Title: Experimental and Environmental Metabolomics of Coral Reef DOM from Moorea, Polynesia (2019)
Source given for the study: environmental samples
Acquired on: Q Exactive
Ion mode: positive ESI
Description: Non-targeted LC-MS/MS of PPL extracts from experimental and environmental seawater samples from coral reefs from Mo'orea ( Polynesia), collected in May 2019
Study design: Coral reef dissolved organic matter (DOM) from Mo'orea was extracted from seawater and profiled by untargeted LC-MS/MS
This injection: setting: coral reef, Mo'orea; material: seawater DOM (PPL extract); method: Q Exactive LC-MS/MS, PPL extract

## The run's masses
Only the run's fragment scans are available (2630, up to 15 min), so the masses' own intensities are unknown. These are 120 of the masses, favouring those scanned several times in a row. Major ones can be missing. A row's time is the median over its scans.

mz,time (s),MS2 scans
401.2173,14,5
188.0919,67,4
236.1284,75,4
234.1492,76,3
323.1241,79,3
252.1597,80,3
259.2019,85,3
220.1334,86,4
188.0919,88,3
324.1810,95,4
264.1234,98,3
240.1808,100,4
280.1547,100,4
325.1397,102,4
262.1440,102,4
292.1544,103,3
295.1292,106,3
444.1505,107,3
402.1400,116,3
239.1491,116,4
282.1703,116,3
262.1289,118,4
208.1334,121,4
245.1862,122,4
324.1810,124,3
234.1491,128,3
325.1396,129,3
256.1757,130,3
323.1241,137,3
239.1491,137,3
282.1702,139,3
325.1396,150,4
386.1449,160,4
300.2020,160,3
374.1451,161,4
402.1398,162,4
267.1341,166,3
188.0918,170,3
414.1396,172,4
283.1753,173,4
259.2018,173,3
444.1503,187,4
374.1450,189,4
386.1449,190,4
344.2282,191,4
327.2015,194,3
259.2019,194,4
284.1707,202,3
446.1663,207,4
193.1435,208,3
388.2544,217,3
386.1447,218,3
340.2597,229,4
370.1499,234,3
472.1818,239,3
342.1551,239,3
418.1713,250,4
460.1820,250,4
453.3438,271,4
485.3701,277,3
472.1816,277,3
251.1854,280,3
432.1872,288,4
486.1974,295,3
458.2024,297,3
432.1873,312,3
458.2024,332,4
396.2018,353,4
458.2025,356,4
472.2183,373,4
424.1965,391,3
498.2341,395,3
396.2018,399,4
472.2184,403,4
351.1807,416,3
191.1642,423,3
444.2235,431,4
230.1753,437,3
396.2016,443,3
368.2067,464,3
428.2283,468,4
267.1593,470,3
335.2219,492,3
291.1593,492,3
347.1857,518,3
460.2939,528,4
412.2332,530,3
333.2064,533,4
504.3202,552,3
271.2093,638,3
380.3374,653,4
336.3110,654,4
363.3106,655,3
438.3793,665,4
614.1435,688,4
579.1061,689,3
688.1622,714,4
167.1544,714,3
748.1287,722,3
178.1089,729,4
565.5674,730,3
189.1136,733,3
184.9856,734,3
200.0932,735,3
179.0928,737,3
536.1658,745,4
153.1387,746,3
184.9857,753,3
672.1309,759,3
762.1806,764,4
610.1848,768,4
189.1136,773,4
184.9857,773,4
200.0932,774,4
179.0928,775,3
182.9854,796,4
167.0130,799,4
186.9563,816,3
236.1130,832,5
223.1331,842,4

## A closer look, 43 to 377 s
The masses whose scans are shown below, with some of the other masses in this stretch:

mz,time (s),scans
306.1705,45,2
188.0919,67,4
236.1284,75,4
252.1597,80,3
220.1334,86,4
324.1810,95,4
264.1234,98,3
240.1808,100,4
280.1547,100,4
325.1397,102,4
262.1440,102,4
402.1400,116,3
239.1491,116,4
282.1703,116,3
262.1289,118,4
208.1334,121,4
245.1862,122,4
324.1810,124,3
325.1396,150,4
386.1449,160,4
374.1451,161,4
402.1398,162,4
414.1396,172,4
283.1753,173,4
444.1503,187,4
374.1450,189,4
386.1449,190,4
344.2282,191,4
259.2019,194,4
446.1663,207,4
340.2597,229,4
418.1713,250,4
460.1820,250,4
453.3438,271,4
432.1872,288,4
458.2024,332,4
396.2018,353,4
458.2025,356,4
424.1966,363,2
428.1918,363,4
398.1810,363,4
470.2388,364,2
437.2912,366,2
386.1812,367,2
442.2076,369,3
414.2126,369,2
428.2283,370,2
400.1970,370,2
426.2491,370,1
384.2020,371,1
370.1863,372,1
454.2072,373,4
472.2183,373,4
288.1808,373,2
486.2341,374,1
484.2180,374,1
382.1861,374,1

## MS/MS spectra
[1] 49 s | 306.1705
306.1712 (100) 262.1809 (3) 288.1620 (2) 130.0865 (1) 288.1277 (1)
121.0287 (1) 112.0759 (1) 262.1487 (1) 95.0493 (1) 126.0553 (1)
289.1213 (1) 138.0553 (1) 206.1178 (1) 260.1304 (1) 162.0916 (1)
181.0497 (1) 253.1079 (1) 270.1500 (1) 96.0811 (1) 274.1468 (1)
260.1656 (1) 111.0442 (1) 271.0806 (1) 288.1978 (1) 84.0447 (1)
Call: Best ion formula, uncertain: C17H24NO4+. Estimated probability 0.79.
Candidates for C17H23NO4 [M+H]+, with the chance of each:
COc1ccc2c(c1O)C13CCNC(C2)C1(O)CCC(O)C3 (0.11)
CN1CCC23C4C=CC(O)C2OC2C(O)CCC(C(=O)C41)C23 (0.03)
none of these (0.86)
Peak assignments:
84.0447 C4H6NO+
95.0493 C6H7O+
96.0811 C6H10N+
111.0442 C6H7O2+
112.0759 C6H10NO+
121.0287 C7H5O2+
126.0553 C6H8NO2+
130.0865 C6H12NO2+
138.0553 C7H8NO2+
162.0916 C10H12NO+
181.0497 C9H9O4+
206.1178 C12H16NO2+
260.1656 C16H22NO2+ (CH2O2 lost)
262.1809 C16H24NO2+ (CO2 lost)
270.1500 C17H20NO2+ (2 H2O lost)
306.1712 C17H24NO4+ precursor

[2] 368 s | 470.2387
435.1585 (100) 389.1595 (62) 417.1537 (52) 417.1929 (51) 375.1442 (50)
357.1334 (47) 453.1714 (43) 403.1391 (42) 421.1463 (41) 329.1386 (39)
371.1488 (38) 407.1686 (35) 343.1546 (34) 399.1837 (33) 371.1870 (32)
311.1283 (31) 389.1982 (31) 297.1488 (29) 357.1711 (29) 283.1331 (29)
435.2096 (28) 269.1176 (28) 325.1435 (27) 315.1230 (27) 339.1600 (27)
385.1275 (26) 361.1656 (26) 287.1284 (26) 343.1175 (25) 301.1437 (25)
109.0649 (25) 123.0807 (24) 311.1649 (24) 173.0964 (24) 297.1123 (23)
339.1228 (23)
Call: C23H36NO9+; most likely C23H32O9 as [M+NH4]+. No structure assigned.

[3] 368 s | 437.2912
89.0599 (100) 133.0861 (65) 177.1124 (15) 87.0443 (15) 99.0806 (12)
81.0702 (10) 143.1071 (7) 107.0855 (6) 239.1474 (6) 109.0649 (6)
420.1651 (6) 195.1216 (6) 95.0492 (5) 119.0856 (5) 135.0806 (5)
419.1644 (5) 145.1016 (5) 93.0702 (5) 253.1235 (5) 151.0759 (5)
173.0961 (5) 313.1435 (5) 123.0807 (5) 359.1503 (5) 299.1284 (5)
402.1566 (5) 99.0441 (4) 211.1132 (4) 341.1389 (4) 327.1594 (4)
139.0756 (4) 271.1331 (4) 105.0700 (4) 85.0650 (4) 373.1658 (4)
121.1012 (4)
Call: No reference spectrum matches. Candidate ion formulas, none certain: C25H41O6+ 0.27. By mass alone: 143.1071 C8H15O2+, 133.0861 C6H13O3+, 119.0856 C9H11+, 109.0649 C7H9O+, 107.0855 C8H11+, 99.0806 C6H11O+, 95.0492 C6H7O+, 89.0599 C4H9O2+, 87.0443 C4H7O2+, 81.0702 C6H9+. Possible markers: 133.0861 (polyethylene glycol unit), 89.0599 (polyethylene glycol unit).

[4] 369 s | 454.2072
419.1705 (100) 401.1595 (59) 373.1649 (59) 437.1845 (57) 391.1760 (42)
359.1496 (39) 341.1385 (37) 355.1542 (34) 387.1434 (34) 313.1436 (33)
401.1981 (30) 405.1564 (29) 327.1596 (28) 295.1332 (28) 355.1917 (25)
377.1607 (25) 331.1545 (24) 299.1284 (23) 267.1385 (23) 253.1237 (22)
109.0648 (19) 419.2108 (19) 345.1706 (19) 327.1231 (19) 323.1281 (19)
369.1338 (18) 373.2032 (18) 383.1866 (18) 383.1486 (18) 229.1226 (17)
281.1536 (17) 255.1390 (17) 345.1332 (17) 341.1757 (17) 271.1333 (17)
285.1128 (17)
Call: C22H32NO9+; most likely C22H28O9 as [M+NH4]+. No structure assigned. Estimated probability 0.96.
Peak assignments:
109.0648 C7H9O+
229.1226 C15H17O2+
255.1390 C17H19O2+
271.1333 C17H19O3+
281.1536 C19H21O2+
295.1332 C19H19O3+
313.1436 C19H21O4+
323.1281 C20H19O4+
327.1231 C19H19O5+
327.1596 C20H23O4+
331.1545 C19H23O5+
341.1385 C20H21O5+
341.1757 C21H25O4+
345.1332 C19H21O6+
345.1706 C20H25O5+
355.1542 C21H23O5+
359.1496 C20H23O6+
369.1338 C21H21O6+
373.1649 C21H25O6+
377.1607 C20H25O7+ (C2H7NO2 lost)
383.1486 C22H23O6+
387.1434 C21H23O7+
391.1760 C21H27O7+ (CH5NO2 lost)
401.1595 C22H25O7+ (2 H2O + NH3 lost)
405.1564 C21H25O8+
419.1705 C22H27O8+ (H2O + NH3 lost)

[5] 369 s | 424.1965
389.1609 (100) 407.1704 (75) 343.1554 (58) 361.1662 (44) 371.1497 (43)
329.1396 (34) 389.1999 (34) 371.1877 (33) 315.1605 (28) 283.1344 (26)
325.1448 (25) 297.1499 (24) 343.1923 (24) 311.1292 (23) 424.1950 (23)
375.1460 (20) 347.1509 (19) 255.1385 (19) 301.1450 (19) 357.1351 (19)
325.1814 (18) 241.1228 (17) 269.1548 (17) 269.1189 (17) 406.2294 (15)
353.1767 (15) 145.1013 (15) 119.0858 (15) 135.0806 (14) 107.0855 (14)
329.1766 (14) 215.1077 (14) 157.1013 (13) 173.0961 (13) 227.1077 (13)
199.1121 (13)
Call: C21H30NO8+; most likely C21H26O8 as [M+NH4]+. No structure assigned. Estimated probability 0.95.
Peak assignments:
107.0855 C8H11+
119.0858 C9H11+
135.0806 C9H11O+
145.1013 C11H13+
157.1013 C12H13+
173.0961 C12H13O+
199.1121 C14H15O+
215.1077 C14H15O2+
227.1077 C15H15O2+
241.1228 C16H17O2+
255.1385 C17H19O2+
269.1548 C18H21O2+
297.1499 C19H21O3+
311.1292 C19H19O4+
315.1605 C19H23O4+
325.1448 C20H21O4+
329.1396 C19H21O5+
343.1554 C20H23O5+
361.1662 C20H25O6+ (CH5NO2 lost)
371.1497 C21H23O6+ (2 H2O + NH3 lost)
389.1609 C21H25O7+ (H2O + NH3 lost)
407.1704 C21H27O8+ (NH3 lost)
424.1950 C21H30NO8+ precursor

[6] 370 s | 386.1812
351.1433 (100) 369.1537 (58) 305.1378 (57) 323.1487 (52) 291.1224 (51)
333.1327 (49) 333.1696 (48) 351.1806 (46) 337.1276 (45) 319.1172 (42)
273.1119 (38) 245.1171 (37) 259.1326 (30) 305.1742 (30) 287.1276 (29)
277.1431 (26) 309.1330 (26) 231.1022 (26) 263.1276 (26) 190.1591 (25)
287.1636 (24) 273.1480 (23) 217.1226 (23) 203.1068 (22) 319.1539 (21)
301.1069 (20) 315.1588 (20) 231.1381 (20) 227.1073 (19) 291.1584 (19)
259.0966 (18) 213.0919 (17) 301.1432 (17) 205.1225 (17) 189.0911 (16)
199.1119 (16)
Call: Composition C18H28NO8+; not identified further. Estimated probability 1.00.
Peak assignments:
189.0911 C12H13O2+
190.1591 C13H20N+
199.1119 C14H15O+
203.1068 C13H15O2+
205.1225 C13H17O2+
217.1226 C14H17O2+
227.1073 C15H15O2+
231.1381 C15H19O2+
245.1171 C15H17O3+
259.0966 C15H15O4+
259.1326 C16H19O3+
263.1276 C15H19O4+
273.1119 C16H17O4+
273.1480 C17H21O3+
277.1431 C16H21O4+
287.1276 C17H19O4+
291.1224 C16H19O5+
291.1584 C17H23O4+ (CH5NO4 lost)
301.1069 C17H17O5+
305.1378 C17H21O5+
309.1330 C16H21O6+ (C2H7NO2 lost)
319.1172 C17H19O6+
323.1487 C17H23O6+ (CH5NO2 lost)
333.1327 C18H21O6+ (2 H2O + NH3 lost)
337.1276 C17H21O7+
351.1433 C18H23O7+ (H2O + NH3 lost)
369.1537 C18H25O8+ (NH3 lost)

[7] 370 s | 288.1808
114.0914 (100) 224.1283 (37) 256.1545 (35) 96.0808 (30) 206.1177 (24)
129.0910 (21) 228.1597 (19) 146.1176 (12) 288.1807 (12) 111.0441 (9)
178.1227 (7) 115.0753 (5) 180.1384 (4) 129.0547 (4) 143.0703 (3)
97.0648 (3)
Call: C14H26NO5+; most likely C14H25NO5 as [M+H]+. No structure assigned. Estimated probability 1.00. Likely class: Fatty Acyls.
Candidates for C14H25NO5 [M+H]+, with the chance of each:
COC(=O)CCCCCNC(=O)CCCCCC(=O)O (in silico) (0.10)
COC(=O)CCCCCNC(=O)CCCCC(=O)OC (in silico) (0.05)
none of these (0.85)
Peak assignments:
96.0808 C6H10N+
111.0441 C6H7O2+
114.0914 C6H12NO+
115.0753 C6H11O2+
129.0910 C7H13O2+
146.1176 C7H16NO2+
178.1227 C11H16NO+
206.1177 C12H16NO2+
224.1283 C12H18NO3+
228.1597 C12H22NO3+ (C2H4O2 lost)
256.1545 C13H22NO4+ (CH4O lost)
288.1807 C14H26NO5+ precursor

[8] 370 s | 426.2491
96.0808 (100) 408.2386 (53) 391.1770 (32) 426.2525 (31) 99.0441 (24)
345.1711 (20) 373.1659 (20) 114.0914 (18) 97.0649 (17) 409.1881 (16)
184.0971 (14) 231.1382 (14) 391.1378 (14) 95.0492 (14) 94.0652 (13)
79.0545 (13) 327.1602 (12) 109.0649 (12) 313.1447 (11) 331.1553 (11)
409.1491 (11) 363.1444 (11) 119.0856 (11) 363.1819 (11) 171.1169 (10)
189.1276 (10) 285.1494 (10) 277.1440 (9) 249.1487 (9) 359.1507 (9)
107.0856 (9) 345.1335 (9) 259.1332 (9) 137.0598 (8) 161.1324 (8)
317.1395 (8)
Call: Best ion formula, uncertain: C22H36NO7+. This scan alone may not settle the call. Estimated probability 0.74.
Peak assignments:
79.0545 C6H7+
94.0652 C6H8N+
95.0492 C6H7O+
96.0808 C6H10N+
97.0649 C6H9O+
99.0441 C5H7O2+
107.0856 C8H11+
109.0649 C7H9O+
114.0914 C6H12NO+
119.0856 C9H11+
137.0598 C8H9O2+
161.1324 C12H17+
171.1169 C13H15+
184.0971 C9H14NO3+
189.1276 C13H17O+
231.1382 C15H19O2+
249.1487 C15H21O3+
277.1440 C16H21O4+
313.1447 C19H21O4+
327.1602 C20H23O4+
331.1553 C19H23O5+
345.1711 C20H25O5+
363.1819 C20H27O6+
408.2386 C22H34NO6+ (H2O lost)
426.2525 C22H36NO7+ precursor

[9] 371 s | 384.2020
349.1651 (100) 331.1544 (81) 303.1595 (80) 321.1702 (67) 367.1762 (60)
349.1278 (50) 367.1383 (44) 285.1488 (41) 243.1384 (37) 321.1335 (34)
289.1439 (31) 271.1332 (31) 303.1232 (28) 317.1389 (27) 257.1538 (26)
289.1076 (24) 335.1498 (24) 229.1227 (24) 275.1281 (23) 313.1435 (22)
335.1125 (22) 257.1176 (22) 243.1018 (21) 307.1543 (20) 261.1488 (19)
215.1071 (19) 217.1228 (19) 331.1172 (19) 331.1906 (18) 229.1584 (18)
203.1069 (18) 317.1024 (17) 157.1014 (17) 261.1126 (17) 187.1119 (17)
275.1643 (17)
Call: C19H30NO7+; most likely C19H26O7 as [M+NH4]+. No structure assigned. Estimated probability 0.98.
Peak assignments:
157.1014 C12H13+
187.1119 C13H15O+
203.1069 C13H15O2+
217.1228 C14H17O2+
229.1584 C16H21O+
243.1384 C16H19O2+
257.1176 C16H17O3+
257.1538 C17H21O2+
261.1488 C16H21O3+
271.1332 C17H19O3+
275.1281 C16H19O4+
275.1643 C17H23O3+
285.1488 C18H21O3+
289.1076 C16H17O5+
289.1439 C17H21O4+
303.1232 C17H19O5+
303.1595 C18H23O4+
307.1543 C17H23O5+ (C2H7NO2 lost)
313.1435 C19H21O4+
317.1389 C18H21O5+
321.1335 C17H21O6+
321.1702 C18H25O5+ (CH5NO2 lost)
331.1544 C19H23O5+ (2 H2O + NH3 lost)
335.1498 C18H23O6+
349.1651 C19H25O6+ (H2O + NH3 lost)
367.1762 C19H27O7+ (NH3 lost)

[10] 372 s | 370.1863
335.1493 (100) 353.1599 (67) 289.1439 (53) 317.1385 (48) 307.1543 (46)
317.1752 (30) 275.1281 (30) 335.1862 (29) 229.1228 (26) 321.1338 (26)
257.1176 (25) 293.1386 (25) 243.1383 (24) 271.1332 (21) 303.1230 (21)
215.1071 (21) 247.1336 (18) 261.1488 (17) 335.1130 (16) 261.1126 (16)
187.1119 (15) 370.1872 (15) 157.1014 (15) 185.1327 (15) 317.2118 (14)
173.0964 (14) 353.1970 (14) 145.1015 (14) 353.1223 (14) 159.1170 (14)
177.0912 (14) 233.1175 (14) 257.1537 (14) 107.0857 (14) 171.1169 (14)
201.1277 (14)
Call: C18H28NO7+; most likely C18H24O7 as [M+NH4]+. No structure assigned. Estimated probability 0.97.
Peak assignments:
107.0857 C8H11+
145.1015 C11H13+
157.1014 C12H13+
159.1170 C12H15+
171.1169 C13H15+
173.0964 C12H13O+
177.0912 C11H13O2+
185.1327 C14H17+
187.1119 C13H15O+
201.1277 C14H17O+
229.1228 C15H17O2+
233.1175 C14H17O3+
243.1383 C16H19O2+
247.1336 C15H19O3+
257.1176 C16H17O3+
257.1537 C17H21O2+
261.1126 C15H17O4+
261.1488 C16H21O3+
271.1332 C17H19O3+
275.1281 C16H19O4+
289.1439 C17H21O4+
293.1386 C16H21O5+ (C2H7NO2 lost)
303.1230 C17H19O5+
307.1543 C17H23O5+ (CH5NO2 lost)
317.1385 C18H21O5+ (2 H2O + NH3 lost)
321.1338 C17H21O6+
335.1493 C18H23O6+ (H2O + NH3 lost)
353.1599 C18H25O7+ (NH3 lost)
370.1872 C18H28NO7+ precursor

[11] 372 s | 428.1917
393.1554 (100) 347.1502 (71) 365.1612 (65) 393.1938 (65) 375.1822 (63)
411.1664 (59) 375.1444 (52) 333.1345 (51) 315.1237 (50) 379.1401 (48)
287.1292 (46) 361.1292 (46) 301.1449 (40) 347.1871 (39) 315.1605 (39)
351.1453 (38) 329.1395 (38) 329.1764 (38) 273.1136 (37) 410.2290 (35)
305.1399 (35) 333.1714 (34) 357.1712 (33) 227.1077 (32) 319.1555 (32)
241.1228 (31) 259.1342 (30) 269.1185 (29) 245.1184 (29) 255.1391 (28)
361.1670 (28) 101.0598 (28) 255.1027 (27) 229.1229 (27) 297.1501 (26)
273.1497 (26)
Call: C20H30NO9+; most likely C20H26O9 as [M+NH4]+. No structure assigned. Estimated probability 0.98.
Peak assignments:
101.0598 C5H9O2+
227.1077 C15H15O2+
229.1229 C15H17O2+
245.1184 C15H17O3+
255.1391 C17H19O2+
269.1185 C17H17O3+
273.1497 C17H21O3+
287.1292 C17H19O4+
301.1449 C18H21O4+
315.1237 C18H19O5+
315.1605 C19H23O4+
319.1555 C18H23O5+
329.1395 C19H21O5+
333.1345 C18H21O6+
347.1502 C19H23O6+
351.1453 C18H23O7+ (C2H7NO2 lost)
361.1292 C19H21O7+
365.1612 C19H25O7+ (CH5NO2 lost)
375.1444 C20H23O7+ (2 H2O + NH3 lost)
379.1401 C19H23O8+
393.1554 C20H25O8+ (H2O + NH3 lost)
411.1664 C20H27O9+ (NH3 lost)

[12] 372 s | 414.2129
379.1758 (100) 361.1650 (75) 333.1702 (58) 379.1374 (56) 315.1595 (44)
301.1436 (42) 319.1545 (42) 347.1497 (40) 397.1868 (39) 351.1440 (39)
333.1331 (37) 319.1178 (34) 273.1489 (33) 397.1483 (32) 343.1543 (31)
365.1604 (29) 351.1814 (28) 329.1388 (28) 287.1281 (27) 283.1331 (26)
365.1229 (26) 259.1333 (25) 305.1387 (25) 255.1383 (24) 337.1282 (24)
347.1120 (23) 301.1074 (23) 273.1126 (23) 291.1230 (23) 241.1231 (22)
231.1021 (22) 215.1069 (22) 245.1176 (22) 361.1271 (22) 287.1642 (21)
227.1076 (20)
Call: C20H32NO8+; most likely C20H28O8 as [M+NH4]+. No structure assigned. Estimated probability 0.95.
Peak assignments:
215.1069 C14H15O2+
227.1076 C15H15O2+
255.1383 C17H19O2+
273.1489 C17H21O3+
283.1331 C18H19O3+
287.1281 C17H19O4+
287.1642 C18H23O3+
301.1074 C17H17O5+
301.1436 C18H21O4+
305.1387 C17H21O5+
315.1595 C19H23O4+
319.1178 C17H19O6+
319.1545 C18H23O5+
329.1388 C19H21O5+
333.1331 C18H21O6+
333.1702 C19H25O5+
337.1282 C17H21O7+
343.1543 C20H23O5+
347.1497 C19H23O6+
351.1440 C18H23O7+
351.1814 C19H27O6+ (CH5NO2 lost)
361.1650 C20H25O6+ (2 H2O + NH3 lost)
365.1604 C19H25O7+
379.1758 C20H27O7+ (H2O + NH3 lost)
397.1868 C20H29O8+ (NH3 lost)

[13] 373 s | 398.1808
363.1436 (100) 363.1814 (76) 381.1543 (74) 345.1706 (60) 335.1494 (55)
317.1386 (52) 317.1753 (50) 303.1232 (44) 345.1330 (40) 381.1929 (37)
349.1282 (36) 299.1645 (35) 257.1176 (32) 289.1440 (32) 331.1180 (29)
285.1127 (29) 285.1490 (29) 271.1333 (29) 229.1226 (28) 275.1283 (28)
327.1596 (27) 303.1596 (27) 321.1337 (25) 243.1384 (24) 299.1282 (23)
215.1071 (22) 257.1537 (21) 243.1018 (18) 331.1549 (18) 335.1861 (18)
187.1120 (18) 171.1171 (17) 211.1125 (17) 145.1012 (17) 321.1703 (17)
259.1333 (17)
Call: C19H28NO8+; most likely C19H24O8 as [M+NH4]+. No structure assigned. Estimated probability 0.98.
Peak assignments:
145.1012 C11H13+
171.1171 C13H15+
187.1120 C13H15O+
211.1125 C15H15O+
215.1071 C14H15O2+
229.1226 C15H17O2+
243.1384 C16H19O2+
257.1176 C16H17O3+
257.1537 C17H21O2+
259.1333 C16H19O3+
271.1333 C17H19O3+
275.1283 C16H19O4+
285.1127 C17H17O4+
285.1490 C18H21O3+
289.1440 C17H21O4+
299.1282 C18H19O4+
303.1232 C17H19O5+
303.1596 C18H23O4+ (CH5NO4 lost)
317.1386 C18H21O5+
321.1337 C17H21O6+ (C2H7NO2 lost)
321.1703 C18H25O5+ (CH3NO3 lost)
331.1180 C18H19O6+
335.1494 C18H23O6+ (CH5NO2 lost)
345.1330 C19H21O6+ (2 H2O + NH3 lost)
349.1282 C18H21O7+
363.1436 C19H23O7+ (H2O + NH3 lost)
381.1543 C19H25O8+ (NH3 lost)

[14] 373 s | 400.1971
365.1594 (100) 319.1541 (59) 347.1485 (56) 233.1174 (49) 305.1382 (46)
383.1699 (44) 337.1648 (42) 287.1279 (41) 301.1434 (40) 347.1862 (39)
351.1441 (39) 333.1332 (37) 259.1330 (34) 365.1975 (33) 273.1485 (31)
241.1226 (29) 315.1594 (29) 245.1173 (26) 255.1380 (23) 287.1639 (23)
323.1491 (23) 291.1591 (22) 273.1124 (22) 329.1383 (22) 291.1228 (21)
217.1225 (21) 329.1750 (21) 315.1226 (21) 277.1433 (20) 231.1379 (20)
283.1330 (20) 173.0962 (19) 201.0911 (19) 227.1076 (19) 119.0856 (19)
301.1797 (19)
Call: C19H30NO8+; most likely C19H26O8 as [M+NH4]+. No structure assigned. Estimated probability 0.97.
Peak assignments:
119.0856 C9H11+
173.0962 C12H13O+
201.0911 C13H13O2+
217.1225 C14H17O2+
231.1379 C15H19O2+
233.1174 C14H17O3+
241.1226 C16H17O2+
255.1380 C17H19O2+
259.1330 C16H19O3+
273.1124 C16H17O4+
273.1485 C17H21O3+
277.1433 C16H21O4+
283.1330 C18H19O3+
287.1279 C17H19O4+
287.1639 C18H23O3+
291.1228 C16H19O5+
291.1591 C17H23O4+
301.1434 C18H21O4+
305.1382 C17H21O5+
315.1226 C18H19O5+
319.1541 C18H23O5+
323.1491 C17H23O6+ (C2H7NO2 lost)
329.1383 C19H21O5+
333.1332 C18H21O6+
337.1648 C18H25O6+ (CH5NO2 lost)
347.1485 C19H23O6+ (2 H2O + NH3 lost)
351.1441 C18H23O7+
365.1594 C19H25O7+ (H2O + NH3 lost)
383.1699 C19H27O8+ (NH3 lost)

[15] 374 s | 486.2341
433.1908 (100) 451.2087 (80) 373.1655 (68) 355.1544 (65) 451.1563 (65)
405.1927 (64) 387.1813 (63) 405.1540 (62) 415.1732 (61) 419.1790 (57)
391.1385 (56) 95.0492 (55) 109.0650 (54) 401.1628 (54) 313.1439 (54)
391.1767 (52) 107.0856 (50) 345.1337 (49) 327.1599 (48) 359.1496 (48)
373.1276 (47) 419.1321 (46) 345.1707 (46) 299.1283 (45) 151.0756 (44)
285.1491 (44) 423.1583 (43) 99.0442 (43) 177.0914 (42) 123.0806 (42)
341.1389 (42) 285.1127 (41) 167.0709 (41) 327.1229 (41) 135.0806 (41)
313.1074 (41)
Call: Composition C23H36NO10+; not identified further. Estimated probability 0.99.
Peak assignments:
95.0492 C6H7O+
99.0442 C5H7O2+
107.0856 C8H11+
109.0650 C7H9O+
123.0806 C8H11O+
135.0806 C9H11O+
151.0756 C9H11O2+
167.0709 C9H11O3+
177.0914 C11H13O2+
327.1599 C20H23O4+
341.1389 C20H21O5+
345.1707 C20H25O5+
355.1544 C21H23O5+
359.1496 C20H23O6+
373.1276 C20H21O7+
373.1655 C21H25O6+
387.1813 C22H27O6+
391.1385 C20H23O8+
391.1767 C21H27O7+
405.1540 C21H25O8+
405.1927 C22H29O7+
419.1790 C18H29NO10+•

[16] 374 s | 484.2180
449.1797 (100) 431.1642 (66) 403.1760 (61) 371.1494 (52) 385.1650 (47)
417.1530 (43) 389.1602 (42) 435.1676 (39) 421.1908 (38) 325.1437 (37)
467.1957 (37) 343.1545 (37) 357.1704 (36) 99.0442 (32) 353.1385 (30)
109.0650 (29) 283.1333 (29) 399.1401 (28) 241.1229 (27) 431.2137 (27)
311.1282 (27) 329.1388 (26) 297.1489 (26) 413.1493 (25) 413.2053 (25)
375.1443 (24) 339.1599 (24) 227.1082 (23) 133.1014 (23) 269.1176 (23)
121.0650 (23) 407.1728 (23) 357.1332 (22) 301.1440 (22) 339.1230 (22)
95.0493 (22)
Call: Composition C23H34NO10+; not identified further. Estimated probability 1.00.
Peak assignments:
95.0493 C6H7O+
99.0442 C5H7O2+
109.0650 C7H9O+
121.0650 C8H9O+
133.1014 C10H13+
241.1229 C16H17O2+
301.1440 C18H21O4+
325.1437 C20H21O4+
339.1230 C20H19O5+
339.1599 C21H23O4+
343.1545 C20H23O5+
353.1385 C21H21O5+
357.1332 C20H21O6+
357.1704 C21H25O5+
371.1494 C21H23O6+
375.1443 C20H23O7+
385.1650 C22H25O6+
389.1602 C21H25O7+
403.1760 C22H27O7+
413.2053 C20H31NO8+•
449.1797 C23H29O9+ (H2O + NH3 lost)

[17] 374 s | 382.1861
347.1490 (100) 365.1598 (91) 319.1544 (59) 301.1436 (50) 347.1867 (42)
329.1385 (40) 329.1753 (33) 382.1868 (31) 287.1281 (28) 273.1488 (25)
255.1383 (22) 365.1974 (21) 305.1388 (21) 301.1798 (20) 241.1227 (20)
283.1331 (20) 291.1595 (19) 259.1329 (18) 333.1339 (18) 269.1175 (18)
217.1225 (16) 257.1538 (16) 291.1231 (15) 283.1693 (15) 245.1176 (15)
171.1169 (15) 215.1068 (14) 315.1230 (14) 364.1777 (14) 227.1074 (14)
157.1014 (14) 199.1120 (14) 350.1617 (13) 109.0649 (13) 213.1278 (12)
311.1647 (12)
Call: Composition C19H28NO7+; not identified further. Estimated probability 1.00.
Peak assignments:
109.0649 C7H9O+
157.1014 C12H13+
171.1169 C13H15+
199.1120 C14H15O+
213.1278 C15H17O+
215.1068 C14H15O2+
217.1225 C14H17O2+
241.1227 C16H17O2+
245.1176 C15H17O3+
255.1383 C17H19O2+
257.1538 C17H21O2+
259.1329 C16H19O3+
269.1175 C17H17O3+
273.1488 C17H21O3+
283.1331 C18H19O3+
287.1281 C17H19O4+
291.1231 C16H19O5+ (C3H9NO2 lost)
291.1595 C17H23O4+ (C2H5NO3 lost)
301.1436 C18H21O4+
305.1388 C17H21O5+ (C2H7NO2 lost)
315.1230 C18H19O5+
319.1544 C18H23O5+ (CH5NO2 lost)
329.1385 C19H21O5+ (2 H2O + NH3 lost)
333.1339 C18H21O6+
347.1490 C19H23O6+ (H2O + NH3 lost)
365.1598 C19H25O7+ (NH3 lost)
382.1868 C19H28NO7+ precursor

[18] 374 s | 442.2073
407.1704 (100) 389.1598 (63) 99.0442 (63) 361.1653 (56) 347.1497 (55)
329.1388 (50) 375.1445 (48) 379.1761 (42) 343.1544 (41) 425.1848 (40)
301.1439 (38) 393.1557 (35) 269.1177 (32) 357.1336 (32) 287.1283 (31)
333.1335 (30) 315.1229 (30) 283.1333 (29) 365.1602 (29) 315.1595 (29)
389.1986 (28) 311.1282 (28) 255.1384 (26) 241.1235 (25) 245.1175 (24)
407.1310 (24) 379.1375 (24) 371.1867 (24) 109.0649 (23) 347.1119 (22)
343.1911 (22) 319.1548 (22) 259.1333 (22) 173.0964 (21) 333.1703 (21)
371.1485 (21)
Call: C21H32NO9+; most likely C21H28O9 as [M+NH4]+. No structure assigned. Estimated probability 0.98.
Peak assignments:
99.0442 C5H7O2+
109.0649 C7H9O+
173.0964 C12H13O+
241.1235 C16H17O2+
245.1175 C15H17O3+
259.1333 C16H19O3+
283.1333 C18H19O3+
301.1439 C18H21O4+
311.1282 C19H19O4+
315.1229 C18H19O5+
315.1595 C19H23O4+
319.1548 C18H23O5+
329.1388 C19H21O5+
333.1335 C18H21O6+
333.1703 C19H25O5+
343.1544 C20H23O5+
347.1119 C18H19O7+
347.1497 C19H23O6+
357.1336 C20H21O6+
361.1653 C20H25O6+
365.1602 C19H25O7+ (C2H7NO2 lost)
371.1485 C21H23O6+
375.1445 C20H23O7+
379.1761 C20H27O7+ (CH5NO2 lost)
389.1598 C21H25O7+ (2 H2O + NH3 lost)
393.1557 C20H25O8+
407.1704 C21H27O8+ (H2O + NH3 lost)

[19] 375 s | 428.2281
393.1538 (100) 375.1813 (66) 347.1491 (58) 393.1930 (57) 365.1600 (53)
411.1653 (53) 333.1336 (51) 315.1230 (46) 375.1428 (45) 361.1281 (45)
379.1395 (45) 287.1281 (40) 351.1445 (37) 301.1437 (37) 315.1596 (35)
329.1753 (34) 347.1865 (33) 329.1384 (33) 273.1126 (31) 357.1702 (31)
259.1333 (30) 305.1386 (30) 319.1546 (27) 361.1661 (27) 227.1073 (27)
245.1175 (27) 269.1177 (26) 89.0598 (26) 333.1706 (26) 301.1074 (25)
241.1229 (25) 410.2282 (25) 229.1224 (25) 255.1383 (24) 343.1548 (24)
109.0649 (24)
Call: C21H34NO8+; most likely C21H30O8 as [M+NH4]+. No structure assigned. Estimated probability 0.96.
Peak assignments:
89.0598 C4H9O2+
109.0649 C7H9O+
227.1073 C15H15O2+
229.1224 C15H17O2+
301.1437 C18H21O4+
315.1230 C18H19O5+
315.1596 C19H23O4+
319.1546 C18H23O5+
329.1384 C19H21O5+
329.1753 C20H25O4+
333.1336 C18H21O6+
333.1706 C19H25O5+
343.1548 C20H23O5+
347.1491 C19H23O6+
347.1865 C20H27O5+
351.1445 C18H23O7+
357.1702 C21H25O5+
361.1661 C20H25O6+
365.1600 C19H25O7+
375.1813 C21H27O6+ (2 H2O + NH3 lost)

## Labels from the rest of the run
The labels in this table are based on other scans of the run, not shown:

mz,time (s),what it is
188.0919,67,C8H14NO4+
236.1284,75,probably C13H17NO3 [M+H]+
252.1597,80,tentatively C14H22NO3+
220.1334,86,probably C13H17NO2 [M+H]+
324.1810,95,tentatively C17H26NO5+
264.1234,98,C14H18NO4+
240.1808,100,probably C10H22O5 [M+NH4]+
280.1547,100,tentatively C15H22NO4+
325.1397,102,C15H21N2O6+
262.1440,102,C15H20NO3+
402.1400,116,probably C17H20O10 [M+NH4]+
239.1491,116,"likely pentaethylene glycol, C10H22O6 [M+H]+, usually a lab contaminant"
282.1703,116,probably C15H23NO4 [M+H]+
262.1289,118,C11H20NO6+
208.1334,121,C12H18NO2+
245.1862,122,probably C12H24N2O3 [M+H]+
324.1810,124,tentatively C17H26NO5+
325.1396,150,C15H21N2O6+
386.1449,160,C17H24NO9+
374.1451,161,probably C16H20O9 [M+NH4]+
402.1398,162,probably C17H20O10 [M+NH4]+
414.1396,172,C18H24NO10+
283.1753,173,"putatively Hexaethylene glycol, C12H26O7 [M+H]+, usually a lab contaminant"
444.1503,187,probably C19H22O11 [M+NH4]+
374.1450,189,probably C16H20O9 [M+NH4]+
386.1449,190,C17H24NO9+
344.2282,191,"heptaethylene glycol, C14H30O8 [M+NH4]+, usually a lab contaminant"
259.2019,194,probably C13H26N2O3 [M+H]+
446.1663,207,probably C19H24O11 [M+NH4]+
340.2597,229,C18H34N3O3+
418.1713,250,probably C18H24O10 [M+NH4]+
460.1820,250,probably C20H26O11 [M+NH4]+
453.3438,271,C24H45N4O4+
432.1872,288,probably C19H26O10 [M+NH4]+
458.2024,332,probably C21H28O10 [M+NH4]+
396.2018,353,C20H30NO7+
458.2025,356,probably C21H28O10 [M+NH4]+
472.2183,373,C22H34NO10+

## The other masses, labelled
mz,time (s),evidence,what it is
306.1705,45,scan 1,tentatively C17H24NO4+
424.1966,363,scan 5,probably C21H26O8 [M+NH4]+
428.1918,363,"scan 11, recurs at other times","probably C20H26O9 [M+NH4]+ (perhaps background, or a peak's tail)"
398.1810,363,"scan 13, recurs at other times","probably C19H24O8 [M+NH4]+ (perhaps background, or a peak's tail)"
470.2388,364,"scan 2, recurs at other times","probably C23H32O9 [M+NH4]+ (perhaps background, or a peak's tail)"
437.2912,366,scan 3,not assigned
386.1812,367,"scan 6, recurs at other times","C18H28NO8+ (perhaps background, or a peak's tail)"
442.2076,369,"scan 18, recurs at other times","probably C21H28O9 [M+NH4]+ (perhaps background, or a peak's tail)"
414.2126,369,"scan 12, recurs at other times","probably C20H28O8 [M+NH4]+ (perhaps background, or a peak's tail)"
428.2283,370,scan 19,probably C21H30O8 [M+NH4]+
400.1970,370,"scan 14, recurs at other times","probably C19H26O8 [M+NH4]+ (perhaps background, or a peak's tail)"
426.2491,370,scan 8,tentatively C22H36NO7+
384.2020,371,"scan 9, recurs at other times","probably C19H26O7 [M+NH4]+ (perhaps background, or a peak's tail)"
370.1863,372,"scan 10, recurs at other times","probably C18H24O7 [M+NH4]+ (perhaps background, or a peak's tail)"
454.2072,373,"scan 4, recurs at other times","probably C22H28O9 [M+NH4]+ (perhaps background, or a peak's tail)"
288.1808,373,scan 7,probably C14H25NO5 [M+H]+
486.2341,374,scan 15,C23H36NO10+
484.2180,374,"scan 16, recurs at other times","C23H34NO10+ (perhaps background, or a peak's tail)"
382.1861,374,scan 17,C19H28NO7+